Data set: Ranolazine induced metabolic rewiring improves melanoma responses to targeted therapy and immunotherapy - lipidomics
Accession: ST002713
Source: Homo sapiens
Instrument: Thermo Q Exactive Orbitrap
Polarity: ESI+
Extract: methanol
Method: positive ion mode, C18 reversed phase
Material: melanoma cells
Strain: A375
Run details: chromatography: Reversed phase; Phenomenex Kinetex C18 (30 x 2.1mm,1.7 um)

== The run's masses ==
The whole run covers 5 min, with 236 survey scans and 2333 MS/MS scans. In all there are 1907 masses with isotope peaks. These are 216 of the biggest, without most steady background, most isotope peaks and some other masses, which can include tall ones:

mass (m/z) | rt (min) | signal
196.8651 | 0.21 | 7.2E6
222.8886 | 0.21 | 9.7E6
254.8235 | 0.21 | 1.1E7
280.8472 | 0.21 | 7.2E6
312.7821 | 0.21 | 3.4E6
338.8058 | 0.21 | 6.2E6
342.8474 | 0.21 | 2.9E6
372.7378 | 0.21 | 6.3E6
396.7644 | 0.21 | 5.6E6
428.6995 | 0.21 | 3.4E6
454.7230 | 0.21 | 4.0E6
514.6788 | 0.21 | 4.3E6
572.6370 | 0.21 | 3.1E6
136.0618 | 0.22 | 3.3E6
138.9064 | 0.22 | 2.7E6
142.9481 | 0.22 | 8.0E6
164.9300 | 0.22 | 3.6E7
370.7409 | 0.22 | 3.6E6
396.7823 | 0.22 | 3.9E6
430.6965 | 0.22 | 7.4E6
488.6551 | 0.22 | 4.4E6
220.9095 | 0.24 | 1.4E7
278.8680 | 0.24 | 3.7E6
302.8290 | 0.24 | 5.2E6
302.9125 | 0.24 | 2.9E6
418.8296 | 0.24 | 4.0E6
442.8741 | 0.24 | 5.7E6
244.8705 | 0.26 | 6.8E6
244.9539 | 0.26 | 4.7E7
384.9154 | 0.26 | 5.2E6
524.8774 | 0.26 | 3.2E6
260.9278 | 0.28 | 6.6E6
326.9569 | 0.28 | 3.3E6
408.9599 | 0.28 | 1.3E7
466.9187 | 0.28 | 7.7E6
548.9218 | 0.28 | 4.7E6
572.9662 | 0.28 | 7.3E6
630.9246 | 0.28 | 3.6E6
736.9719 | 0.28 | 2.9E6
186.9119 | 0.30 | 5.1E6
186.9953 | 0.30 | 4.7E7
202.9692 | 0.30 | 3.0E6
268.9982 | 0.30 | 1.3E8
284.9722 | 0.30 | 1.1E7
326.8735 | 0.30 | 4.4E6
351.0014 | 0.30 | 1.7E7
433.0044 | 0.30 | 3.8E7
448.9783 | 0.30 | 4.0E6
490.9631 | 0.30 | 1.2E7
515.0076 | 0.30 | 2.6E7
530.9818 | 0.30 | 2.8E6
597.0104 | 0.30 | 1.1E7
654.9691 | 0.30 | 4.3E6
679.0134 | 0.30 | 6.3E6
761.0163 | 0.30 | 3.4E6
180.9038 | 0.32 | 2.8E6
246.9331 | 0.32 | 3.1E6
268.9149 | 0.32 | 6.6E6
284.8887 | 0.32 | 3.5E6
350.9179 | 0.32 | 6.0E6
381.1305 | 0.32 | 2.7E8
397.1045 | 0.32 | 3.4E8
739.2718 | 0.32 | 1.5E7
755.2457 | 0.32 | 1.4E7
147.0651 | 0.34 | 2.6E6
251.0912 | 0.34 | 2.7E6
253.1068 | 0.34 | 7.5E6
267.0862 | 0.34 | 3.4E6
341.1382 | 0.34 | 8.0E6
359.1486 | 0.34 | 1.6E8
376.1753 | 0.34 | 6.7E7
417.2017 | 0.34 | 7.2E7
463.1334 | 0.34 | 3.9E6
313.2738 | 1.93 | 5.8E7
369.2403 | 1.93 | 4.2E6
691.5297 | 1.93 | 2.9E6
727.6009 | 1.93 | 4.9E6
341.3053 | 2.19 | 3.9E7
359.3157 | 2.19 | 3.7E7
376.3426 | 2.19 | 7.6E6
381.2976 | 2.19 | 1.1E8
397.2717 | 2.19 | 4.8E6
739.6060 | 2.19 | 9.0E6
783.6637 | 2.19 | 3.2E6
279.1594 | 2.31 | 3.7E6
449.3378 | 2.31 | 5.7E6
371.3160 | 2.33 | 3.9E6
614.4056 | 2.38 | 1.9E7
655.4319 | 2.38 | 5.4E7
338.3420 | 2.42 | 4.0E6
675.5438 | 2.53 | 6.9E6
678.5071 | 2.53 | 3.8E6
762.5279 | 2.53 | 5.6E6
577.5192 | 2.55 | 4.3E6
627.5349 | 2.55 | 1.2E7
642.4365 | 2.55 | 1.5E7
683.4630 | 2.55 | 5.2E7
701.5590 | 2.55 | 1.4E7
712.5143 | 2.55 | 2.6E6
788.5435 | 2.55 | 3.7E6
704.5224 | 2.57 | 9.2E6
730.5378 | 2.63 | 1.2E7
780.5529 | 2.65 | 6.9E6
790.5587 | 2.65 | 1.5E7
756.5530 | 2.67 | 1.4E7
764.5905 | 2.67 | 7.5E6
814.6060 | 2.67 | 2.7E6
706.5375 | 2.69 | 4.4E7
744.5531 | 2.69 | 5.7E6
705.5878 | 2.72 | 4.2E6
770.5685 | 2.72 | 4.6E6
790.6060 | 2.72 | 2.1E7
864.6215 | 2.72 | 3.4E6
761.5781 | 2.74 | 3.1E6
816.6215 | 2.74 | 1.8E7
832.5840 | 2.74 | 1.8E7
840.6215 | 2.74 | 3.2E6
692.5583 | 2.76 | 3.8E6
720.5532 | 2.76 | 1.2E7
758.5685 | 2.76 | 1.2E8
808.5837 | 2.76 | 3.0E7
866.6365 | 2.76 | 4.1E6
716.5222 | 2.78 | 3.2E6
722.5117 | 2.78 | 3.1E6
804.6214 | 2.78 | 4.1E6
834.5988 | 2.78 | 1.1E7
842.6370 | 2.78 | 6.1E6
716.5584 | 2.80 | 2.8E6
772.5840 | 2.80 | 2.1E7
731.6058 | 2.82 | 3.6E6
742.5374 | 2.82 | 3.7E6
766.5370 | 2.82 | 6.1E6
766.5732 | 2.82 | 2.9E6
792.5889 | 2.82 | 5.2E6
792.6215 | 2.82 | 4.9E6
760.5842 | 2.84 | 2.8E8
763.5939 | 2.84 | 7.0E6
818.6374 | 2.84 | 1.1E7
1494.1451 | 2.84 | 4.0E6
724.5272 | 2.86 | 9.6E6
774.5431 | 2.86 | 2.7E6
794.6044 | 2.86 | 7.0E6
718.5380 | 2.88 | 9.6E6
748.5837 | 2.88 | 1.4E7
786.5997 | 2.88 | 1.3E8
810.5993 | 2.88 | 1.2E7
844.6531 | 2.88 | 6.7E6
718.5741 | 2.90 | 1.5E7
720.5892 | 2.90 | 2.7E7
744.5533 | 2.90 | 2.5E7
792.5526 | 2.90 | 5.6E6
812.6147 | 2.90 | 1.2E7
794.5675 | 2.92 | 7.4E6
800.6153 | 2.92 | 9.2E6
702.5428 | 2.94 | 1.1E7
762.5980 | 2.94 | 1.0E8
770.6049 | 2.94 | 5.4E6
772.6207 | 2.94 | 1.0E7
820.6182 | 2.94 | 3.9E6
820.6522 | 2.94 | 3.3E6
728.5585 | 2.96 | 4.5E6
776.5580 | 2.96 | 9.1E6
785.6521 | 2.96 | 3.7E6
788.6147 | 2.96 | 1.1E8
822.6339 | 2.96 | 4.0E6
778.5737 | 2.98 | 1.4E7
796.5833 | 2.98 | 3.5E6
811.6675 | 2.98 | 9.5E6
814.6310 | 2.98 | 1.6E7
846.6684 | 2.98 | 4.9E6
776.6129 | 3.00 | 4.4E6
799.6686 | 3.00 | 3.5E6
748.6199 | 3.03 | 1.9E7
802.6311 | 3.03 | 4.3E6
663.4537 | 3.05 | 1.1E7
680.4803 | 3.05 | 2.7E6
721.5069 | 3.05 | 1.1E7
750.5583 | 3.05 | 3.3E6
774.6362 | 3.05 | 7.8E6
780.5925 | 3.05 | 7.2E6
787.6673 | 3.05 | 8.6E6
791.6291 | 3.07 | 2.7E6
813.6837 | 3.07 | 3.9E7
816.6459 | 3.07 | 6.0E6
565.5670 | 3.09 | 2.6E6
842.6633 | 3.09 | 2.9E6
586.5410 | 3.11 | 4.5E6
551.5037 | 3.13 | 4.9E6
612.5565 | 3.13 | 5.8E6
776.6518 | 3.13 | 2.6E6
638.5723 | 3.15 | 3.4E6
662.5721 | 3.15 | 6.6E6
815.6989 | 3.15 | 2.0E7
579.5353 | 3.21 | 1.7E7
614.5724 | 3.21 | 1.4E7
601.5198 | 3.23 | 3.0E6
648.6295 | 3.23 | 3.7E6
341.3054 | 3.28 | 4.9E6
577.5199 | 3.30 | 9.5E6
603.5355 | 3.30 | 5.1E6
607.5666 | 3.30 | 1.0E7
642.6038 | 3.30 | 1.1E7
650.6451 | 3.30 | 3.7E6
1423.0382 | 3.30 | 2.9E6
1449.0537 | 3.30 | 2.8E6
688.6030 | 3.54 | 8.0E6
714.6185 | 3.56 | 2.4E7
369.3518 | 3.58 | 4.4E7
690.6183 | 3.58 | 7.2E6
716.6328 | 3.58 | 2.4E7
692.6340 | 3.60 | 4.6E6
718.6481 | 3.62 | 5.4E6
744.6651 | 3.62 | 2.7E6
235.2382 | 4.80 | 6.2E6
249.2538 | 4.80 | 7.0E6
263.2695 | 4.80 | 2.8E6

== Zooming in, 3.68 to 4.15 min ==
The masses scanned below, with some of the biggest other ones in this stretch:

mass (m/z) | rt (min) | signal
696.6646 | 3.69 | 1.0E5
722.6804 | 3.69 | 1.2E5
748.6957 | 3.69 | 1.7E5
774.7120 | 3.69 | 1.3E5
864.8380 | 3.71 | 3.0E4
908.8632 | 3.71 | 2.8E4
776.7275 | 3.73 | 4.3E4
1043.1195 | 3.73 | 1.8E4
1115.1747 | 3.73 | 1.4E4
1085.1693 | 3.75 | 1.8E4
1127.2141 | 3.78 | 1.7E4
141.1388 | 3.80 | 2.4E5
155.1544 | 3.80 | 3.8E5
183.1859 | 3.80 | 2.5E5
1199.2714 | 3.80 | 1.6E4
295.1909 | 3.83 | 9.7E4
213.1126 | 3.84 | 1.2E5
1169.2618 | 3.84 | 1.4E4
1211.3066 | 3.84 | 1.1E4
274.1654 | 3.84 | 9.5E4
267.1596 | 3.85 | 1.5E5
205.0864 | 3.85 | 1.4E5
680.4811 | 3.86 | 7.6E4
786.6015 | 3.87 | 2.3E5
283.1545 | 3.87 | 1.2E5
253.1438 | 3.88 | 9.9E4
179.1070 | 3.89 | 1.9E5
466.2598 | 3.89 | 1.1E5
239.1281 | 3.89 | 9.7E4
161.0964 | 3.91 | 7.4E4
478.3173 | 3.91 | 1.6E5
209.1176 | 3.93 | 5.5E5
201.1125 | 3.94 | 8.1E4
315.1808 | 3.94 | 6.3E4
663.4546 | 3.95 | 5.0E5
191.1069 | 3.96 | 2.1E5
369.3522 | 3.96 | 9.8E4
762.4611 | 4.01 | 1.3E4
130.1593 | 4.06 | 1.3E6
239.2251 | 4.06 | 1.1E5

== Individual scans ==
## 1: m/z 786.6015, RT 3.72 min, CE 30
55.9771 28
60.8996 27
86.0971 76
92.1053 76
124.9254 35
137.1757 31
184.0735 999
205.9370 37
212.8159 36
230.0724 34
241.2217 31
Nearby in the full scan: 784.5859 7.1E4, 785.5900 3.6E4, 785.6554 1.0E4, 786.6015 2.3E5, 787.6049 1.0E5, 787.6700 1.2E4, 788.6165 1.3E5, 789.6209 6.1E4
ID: Level 3: PC 36:2 | C44H84NO8P | [M+H]+.
Peak assignments:
  86.0971 C5H12N+
  184.0735 C5H15NO4P+

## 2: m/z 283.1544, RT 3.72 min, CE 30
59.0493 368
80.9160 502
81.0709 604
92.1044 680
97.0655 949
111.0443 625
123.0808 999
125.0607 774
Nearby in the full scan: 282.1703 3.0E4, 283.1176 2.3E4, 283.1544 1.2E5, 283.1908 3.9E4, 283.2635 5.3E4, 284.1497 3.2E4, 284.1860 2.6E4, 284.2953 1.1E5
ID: Ion formula C15H23O5+; adduct and structure open.
Peak assignments:
  59.0493 C3H7O+
  81.0709 C6H9+
  97.0655 C6H9O+
  111.0443 C6H7O2+
  123.0808 C8H11O+
  125.0607 C7H9O2+
Ranked candidates for C15H22O5 [M+H]+:
  12% CC(C=CC1(O)C2(C)COC1(C)CC(O)C2)=CC(=O)O
  88% other

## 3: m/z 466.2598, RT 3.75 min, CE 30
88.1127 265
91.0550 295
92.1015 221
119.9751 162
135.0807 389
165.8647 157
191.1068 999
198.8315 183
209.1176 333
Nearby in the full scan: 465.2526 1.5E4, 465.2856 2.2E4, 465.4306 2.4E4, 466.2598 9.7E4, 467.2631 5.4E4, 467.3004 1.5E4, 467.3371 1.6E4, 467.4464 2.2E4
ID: Ion formula C28H36NO5+; adduct and structure open. Likely class: Benzene and substituted derivatives.
Peak assignments:
  91.0550 C7H7+
  135.0807 C9H11O+
  191.1068 C12H15O2+
  209.1176 C12H17O3+

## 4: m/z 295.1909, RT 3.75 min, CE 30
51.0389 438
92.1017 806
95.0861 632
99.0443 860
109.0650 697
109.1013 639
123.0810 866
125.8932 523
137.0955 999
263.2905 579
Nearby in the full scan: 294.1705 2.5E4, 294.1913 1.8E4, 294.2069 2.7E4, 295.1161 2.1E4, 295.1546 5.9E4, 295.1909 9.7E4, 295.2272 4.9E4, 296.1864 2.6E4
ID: Best ion formula, uncertain: C17H27O4+. A better scan would help confirm this. The spectrum may be mixed.
Peak assignments:
  95.0861 C7H11+
  99.0443 C5H7O2+
  109.0650 C7H9O+
  109.1013 C8H13+
  123.0810 C8H11O+
Ranked candidates for C17H26O4 [M+H]+:
  28% Phytuberin, CC(=O)OC(C)(C)C1CCC2(C)COC3(C)C=COC23C1
  72% other

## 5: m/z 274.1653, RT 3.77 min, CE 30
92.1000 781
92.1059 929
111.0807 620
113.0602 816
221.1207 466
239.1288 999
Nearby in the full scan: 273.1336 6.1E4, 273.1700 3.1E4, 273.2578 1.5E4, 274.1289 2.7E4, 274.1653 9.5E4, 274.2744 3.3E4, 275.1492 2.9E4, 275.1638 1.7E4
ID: Likely formula C13H20O5 ([M+NH4]+, ion C13H24NO5+).
Peak assignments:
  111.0807 C7H11O+
  113.0602 C6H9O2+
  239.1288 C13H19O4+ (loss of H2O + NH3)

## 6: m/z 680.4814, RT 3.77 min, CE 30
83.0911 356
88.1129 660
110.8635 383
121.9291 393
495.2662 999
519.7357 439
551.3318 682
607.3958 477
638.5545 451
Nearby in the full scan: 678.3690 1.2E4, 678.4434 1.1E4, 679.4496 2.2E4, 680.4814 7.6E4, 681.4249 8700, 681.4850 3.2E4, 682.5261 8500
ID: Ion formula C42H67NO4P+; adduct and structure open. This ion alone may not settle the call.

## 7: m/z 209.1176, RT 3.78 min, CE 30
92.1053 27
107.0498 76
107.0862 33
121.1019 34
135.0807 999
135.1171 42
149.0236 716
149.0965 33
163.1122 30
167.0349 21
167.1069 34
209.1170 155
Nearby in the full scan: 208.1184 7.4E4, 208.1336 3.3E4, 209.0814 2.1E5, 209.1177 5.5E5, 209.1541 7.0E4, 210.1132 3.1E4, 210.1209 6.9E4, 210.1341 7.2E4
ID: Ion formula C12H17O3+; adduct and structure open. Possibly formed in the source.
Peak assignments:
  107.0498 C7H7O+
  135.0807 C9H11O+ (loss of C3H6O2)
  135.1171 C10H15+ (loss of C2H2O3)
  209.1170 precursor

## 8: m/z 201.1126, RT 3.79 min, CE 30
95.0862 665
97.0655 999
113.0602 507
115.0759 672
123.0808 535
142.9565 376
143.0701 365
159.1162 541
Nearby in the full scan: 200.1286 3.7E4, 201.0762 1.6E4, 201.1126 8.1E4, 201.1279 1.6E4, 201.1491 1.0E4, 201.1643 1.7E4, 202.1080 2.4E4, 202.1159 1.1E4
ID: Ion formula C10H17O4+; adduct and structure open.
Peak assignments:
  95.0862 C7H11+
  97.0655 C6H9O+
  113.0602 C6H9O2+ (loss of C4H8O2)
  115.0759 C6H11O2+ (loss of C4H6O2)
  123.0808 C8H11O+ (loss of C2H6O3)
  143.0701 C7H11O3+ (loss of C3H6O)

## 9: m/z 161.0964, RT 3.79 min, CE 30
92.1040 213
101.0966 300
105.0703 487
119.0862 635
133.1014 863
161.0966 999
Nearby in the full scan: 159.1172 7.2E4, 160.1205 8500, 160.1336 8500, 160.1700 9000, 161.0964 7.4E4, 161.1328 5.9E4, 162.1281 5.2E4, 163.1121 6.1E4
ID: Ion formula C11H13O+; adduct and structure open.
Peak assignments:
  105.0703 C8H9+ (loss of C3H4O)
  119.0862 C9H11+ (loss of C2H2O)
  133.1014 C10H13+ (loss of CO)
  161.0966 precursor

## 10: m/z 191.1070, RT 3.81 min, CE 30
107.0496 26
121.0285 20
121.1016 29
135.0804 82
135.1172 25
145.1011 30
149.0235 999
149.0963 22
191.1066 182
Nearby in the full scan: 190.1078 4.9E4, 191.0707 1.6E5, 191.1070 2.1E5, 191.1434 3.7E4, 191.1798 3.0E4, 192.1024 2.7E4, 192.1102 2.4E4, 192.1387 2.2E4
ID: Ion formula C12H15O2+; adduct and structure open. This ion alone may not settle the call. Much of the strong signal is not assigned to this ion. The spectrum may be mixed.

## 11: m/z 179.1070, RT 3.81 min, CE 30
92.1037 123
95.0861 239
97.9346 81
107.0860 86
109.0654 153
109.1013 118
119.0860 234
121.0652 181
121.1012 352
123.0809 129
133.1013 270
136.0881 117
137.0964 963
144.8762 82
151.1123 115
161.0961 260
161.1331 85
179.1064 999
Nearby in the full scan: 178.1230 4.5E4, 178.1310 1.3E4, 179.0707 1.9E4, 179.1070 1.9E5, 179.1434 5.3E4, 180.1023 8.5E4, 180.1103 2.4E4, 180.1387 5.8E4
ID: Ion formula C11H15O2+; adduct and structure open. Likely class: Organooxygen compounds.
Peak assignments:
  95.0861 C7H11+ (loss of C4H4O2)
  107.0860 C8H11+ (loss of C3H4O2)
  109.0654 C7H9O+ (loss of C4H6O)
  109.1013 C8H13+ (loss of C3H2O2)
  119.0860 C9H11+ (loss of C2H4O2)
  121.0652 C8H9O+ (loss of C3H6O)
  121.1012 C9H13+ (loss of C2H2O2)
  123.0809 C8H11O+ (loss of C3H4O)
  133.1013 C10H13+ (loss of CH2O2)
  136.0881 C9H12O+•
  137.0964 C9H13O+ (loss of C2H2O)
  151.1123 C10H15O+ (loss of CO)
  161.0961 C11H13O+ (loss of H2O)
  179.1064 precursor

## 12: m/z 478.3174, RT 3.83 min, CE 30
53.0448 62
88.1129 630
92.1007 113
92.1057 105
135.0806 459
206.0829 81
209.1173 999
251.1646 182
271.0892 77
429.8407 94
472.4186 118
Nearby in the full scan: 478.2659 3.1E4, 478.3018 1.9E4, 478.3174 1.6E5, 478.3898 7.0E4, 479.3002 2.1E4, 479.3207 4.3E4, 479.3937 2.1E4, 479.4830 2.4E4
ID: Best ion formula, uncertain: C27H44NO6+. The call may need more than this one scan.

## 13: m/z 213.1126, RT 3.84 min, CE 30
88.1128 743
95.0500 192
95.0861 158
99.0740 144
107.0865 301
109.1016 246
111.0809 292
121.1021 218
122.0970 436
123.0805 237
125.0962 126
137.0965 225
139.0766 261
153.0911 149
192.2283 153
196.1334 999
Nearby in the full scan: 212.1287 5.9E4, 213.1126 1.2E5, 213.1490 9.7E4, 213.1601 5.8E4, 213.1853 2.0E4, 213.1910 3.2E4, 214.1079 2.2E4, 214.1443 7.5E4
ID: Best ion formula, uncertain: C11H17O4+. The call may need more than this one scan. The spectrum may be mixed.

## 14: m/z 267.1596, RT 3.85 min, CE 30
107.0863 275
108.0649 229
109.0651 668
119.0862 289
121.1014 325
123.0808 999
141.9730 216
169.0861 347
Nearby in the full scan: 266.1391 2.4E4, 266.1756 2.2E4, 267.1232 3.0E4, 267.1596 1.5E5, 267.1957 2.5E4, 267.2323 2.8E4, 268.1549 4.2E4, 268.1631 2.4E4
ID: Ion formula C15H23O4+; adduct and structure open.
Peak assignments:
  107.0863 C8H11+
  109.0651 C7H9O+
  119.0862 C9H11+
  121.1014 C9H13+
  123.0808 C8H11O+
  169.0861 C9H13O3+ (loss of C6H10O)

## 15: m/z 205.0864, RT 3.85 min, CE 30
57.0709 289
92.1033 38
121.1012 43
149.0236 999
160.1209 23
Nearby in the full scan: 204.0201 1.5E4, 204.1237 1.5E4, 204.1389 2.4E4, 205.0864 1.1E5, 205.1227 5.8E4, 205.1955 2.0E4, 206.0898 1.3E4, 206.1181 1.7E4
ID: [M+H-H2O]+ of C12H14O4; a weak lead is Monobutyl phthalate, CCCCOC(=O)c1ccccc1C(=O)O or something close to it. Likely class: Benzene and substituted derivatives.
Peak assignments:
  57.0709 C4H9+
  121.1012 C9H13+ (loss of C3O3)
  149.0236 C8H5O3+ (loss of C4H8)
Ranked candidates for C12H14O4 [M+H-H2O]+:
  48% Monobutyl phthalate, CCCCOC(=O)c1ccccc1C(=O)O
  52% other

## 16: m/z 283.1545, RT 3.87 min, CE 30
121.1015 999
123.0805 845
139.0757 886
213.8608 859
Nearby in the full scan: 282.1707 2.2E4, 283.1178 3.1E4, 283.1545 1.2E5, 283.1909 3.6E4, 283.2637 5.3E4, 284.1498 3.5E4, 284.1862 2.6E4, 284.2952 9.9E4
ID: Best ion formula, uncertain: C15H23O5+. The spectrum may be mixed.
Peak assignments:
  121.1015 C9H13+
  123.0805 C8H11O+
  139.0757 C8H11O2+
Ranked candidates for C15H22O5 [M+H]+:
  6% C=CC1(C)OC2(CCCCO2)C2(CCCCO2)OC1=O
  4% CCCC(=O)CCC(=O)OC1(C)CC2CCC1OC2=O
  90% other

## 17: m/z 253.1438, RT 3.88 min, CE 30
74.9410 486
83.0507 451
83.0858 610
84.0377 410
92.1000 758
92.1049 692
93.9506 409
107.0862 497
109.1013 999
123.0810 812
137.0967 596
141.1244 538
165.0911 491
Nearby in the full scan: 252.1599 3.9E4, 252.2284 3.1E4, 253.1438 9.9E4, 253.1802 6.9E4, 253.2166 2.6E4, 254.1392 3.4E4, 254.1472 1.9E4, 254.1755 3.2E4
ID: Best ion formula, uncertain: C14H21O4+. A better scan would help confirm this. The spectrum may be mixed.
Peak assignments:
  83.0858 C6H11+
  107.0862 C8H11+
  109.1013 C8H13+
  123.0810 C8H11O+
  137.0967 C9H13O+
  165.0911 C10H13O2+ (loss of C4H8O2)

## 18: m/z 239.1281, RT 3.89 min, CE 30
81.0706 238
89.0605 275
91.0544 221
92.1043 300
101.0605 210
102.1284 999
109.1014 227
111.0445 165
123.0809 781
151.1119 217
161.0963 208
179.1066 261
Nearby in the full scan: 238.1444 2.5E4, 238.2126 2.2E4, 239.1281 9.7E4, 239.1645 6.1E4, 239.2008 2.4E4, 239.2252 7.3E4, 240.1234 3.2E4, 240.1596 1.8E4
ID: Best ion formula, uncertain: C13H19O4+. Possibly formed in the source. The spectrum may be mixed.
Peak assignments:
  81.0706 C6H9+
  89.0605 C4H9O2+
  91.0544 C7H7+
  101.0605 C5H9O2+
  109.1014 C8H13+
  111.0445 C6H7O2+
  123.0809 C8H11O+
  151.1119 C10H15O+ (loss of C3H4O3)
  161.0963 C11H13O+ (loss of C2H6O3)

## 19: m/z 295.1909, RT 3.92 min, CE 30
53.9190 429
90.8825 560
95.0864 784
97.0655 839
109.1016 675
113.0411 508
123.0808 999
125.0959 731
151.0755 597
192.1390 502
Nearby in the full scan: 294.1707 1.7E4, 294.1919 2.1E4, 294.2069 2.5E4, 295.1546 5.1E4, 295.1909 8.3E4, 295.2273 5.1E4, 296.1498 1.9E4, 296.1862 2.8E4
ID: Best ion formula, uncertain: C17H27O4+. The spectrum may be mixed.
Peak assignments:
  95.0864 C7H11+
  97.0655 C6H9O+
  109.1016 C8H13+
  123.0808 C8H11O+
  125.0959 C8H13O+
  151.0755 C9H11O2+
Ranked candidates for C17H26O4 [M+H]+:
  6% C=CCC1CCCC1OC(=O)CC(C(=O)O)C1CCCC1
  4% C=CCCCC1CC1OC(=O)CC(C(=O)O)C1CCCC1
  90% other

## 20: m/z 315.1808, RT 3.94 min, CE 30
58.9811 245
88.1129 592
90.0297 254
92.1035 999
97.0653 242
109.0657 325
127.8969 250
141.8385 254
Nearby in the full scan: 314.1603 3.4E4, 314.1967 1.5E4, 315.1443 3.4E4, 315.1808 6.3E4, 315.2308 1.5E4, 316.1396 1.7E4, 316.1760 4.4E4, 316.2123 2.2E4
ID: Low-mass fragments fit 109.0657 C7H9O+, 97.0653 C6H9O+, 88.1129 C5H14N+. The spectrum may be mixed.

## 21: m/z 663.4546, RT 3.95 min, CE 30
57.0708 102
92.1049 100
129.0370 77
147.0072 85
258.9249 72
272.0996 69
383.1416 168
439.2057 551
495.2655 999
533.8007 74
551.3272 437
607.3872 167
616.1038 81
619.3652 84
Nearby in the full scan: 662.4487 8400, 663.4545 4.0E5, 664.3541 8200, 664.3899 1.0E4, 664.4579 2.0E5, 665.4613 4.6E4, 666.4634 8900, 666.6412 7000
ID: Ion formula C42H64O4P+; adduct and structure open. A better scan would help confirm this.

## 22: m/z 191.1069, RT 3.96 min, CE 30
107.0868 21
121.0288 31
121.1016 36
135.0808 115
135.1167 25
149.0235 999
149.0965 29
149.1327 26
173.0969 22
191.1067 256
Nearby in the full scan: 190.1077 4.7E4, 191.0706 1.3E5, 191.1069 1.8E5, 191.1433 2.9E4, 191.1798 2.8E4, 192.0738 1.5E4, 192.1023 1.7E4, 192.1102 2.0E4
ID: Ion formula C12H15O2+; adduct and structure open. This ion alone may not settle the call. Much of the strong signal is not assigned to this ion. The spectrum may be mixed.

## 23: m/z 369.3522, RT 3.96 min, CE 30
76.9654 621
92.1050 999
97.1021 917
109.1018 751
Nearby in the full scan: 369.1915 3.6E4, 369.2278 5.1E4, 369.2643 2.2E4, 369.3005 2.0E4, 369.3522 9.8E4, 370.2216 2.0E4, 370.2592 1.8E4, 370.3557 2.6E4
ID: Ion formula C27H45+; adduct and structure open. A better scan would help confirm this. The spectrum may be mixed.
Peak assignments:
  97.1021 C7H13+
  109.1018 C8H13+

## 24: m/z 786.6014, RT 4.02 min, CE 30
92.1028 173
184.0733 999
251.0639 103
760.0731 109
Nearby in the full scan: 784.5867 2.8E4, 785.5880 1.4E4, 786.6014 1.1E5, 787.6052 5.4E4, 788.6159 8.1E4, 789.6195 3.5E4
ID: Best ion formula, uncertain: C44H85NO8P+. Likely class: Glycerophospholipids.

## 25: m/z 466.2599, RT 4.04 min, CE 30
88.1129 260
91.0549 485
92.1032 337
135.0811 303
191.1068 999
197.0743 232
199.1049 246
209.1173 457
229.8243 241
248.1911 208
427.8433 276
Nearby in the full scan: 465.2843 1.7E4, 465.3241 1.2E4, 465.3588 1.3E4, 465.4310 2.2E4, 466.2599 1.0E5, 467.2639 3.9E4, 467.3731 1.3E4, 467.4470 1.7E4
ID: Best ion formula, uncertain: C28H36NO5+. A better scan would help confirm this.
Peak assignments:
  91.0549 C7H7+
  135.0811 C9H11O+
  191.1068 C12H15O2+

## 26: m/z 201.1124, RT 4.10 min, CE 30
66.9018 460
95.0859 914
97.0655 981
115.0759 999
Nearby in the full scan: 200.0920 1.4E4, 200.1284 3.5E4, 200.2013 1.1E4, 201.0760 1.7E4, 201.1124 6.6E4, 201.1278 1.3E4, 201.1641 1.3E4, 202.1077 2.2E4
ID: Best ion formula, uncertain: C10H17O4+. The spectrum may be mixed.
Peak assignments:
  95.0859 C7H11+
  97.0655 C6H9O+
  115.0759 C6H11O2+ (loss of C4H6O2)
Ranked candidates for C10H16O4 [M+H]+:
  13% (3,3-dimethyl-1,4-dioxan-2-yl) 2-methylprop-2-enoate, C=C(C)C(=O)OC1OCCOC1(C)C
  4% O-(Z)-2-Hexenoyl-3-hydroxybutyric acid, CCCC=CC(=O)OC(C)CC(=O)O
  83% other

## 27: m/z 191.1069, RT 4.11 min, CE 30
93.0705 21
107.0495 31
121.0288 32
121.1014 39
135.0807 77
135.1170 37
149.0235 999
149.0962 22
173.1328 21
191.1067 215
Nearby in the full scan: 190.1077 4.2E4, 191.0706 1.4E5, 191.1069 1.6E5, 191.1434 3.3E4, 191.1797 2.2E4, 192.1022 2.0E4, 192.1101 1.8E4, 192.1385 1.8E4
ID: Ion formula C12H15O2+; adduct and structure open. This ion alone may not settle the call. Much of the strong signal is not assigned to this ion. The spectrum may be mixed.

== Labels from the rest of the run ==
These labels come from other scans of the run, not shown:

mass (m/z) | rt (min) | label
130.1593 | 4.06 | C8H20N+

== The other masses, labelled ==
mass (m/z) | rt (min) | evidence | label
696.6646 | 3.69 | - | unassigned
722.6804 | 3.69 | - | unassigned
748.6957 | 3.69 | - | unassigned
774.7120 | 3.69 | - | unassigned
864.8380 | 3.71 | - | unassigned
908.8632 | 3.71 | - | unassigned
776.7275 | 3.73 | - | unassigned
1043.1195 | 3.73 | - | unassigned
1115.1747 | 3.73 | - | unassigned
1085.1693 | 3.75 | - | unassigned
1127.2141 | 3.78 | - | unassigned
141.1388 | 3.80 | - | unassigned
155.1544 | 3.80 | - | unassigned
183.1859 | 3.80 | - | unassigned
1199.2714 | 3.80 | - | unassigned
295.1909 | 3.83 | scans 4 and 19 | tentatively C17H27O4+ (the spectrum may be mixed)
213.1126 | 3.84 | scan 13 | tentatively C11H17O4+ (the spectrum may be mixed)
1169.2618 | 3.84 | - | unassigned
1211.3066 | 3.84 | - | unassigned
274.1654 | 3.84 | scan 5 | probably C13H20O5 [M+NH4]+
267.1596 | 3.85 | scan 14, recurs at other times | C15H23O4+ (perhaps background, or a peak's tail)
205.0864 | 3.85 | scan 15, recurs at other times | tentatively Monobutyl phthalate or an isomer, C12H14O4 [M+H-H2O]+, usually a lab contaminant (perhaps background, or a peak's tail)
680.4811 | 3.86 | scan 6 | probably C42H67NO4P+
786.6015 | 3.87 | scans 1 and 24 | PC 36:2, C44H84NO8P [M+H]+
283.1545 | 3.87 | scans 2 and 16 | C15H23O5+
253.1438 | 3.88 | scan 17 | tentatively C14H21O4+ (the spectrum may be mixed)
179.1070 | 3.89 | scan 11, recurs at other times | C11H15O2+ (perhaps background, or a peak's tail)
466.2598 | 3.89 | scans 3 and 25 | C28H36NO5+
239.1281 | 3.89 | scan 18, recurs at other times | tentatively C13H19O4+ (the spectrum may be mixed) (perhaps background, or a peak's tail)
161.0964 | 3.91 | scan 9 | C11H13O+
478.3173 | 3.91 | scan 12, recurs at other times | tentatively C27H44NO6+ (perhaps background, or a peak's tail)
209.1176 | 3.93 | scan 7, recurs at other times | C12H17O3+ (perhaps background, or a peak's tail)
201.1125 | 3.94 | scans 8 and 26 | C10H17O4+
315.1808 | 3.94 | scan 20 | unassigned
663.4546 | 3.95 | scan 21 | probably C42H64O4P+
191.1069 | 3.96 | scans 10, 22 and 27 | probably C12H15O2+ (the spectrum may be mixed)
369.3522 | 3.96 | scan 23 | probably C27H45+ (the spectrum may be mixed)
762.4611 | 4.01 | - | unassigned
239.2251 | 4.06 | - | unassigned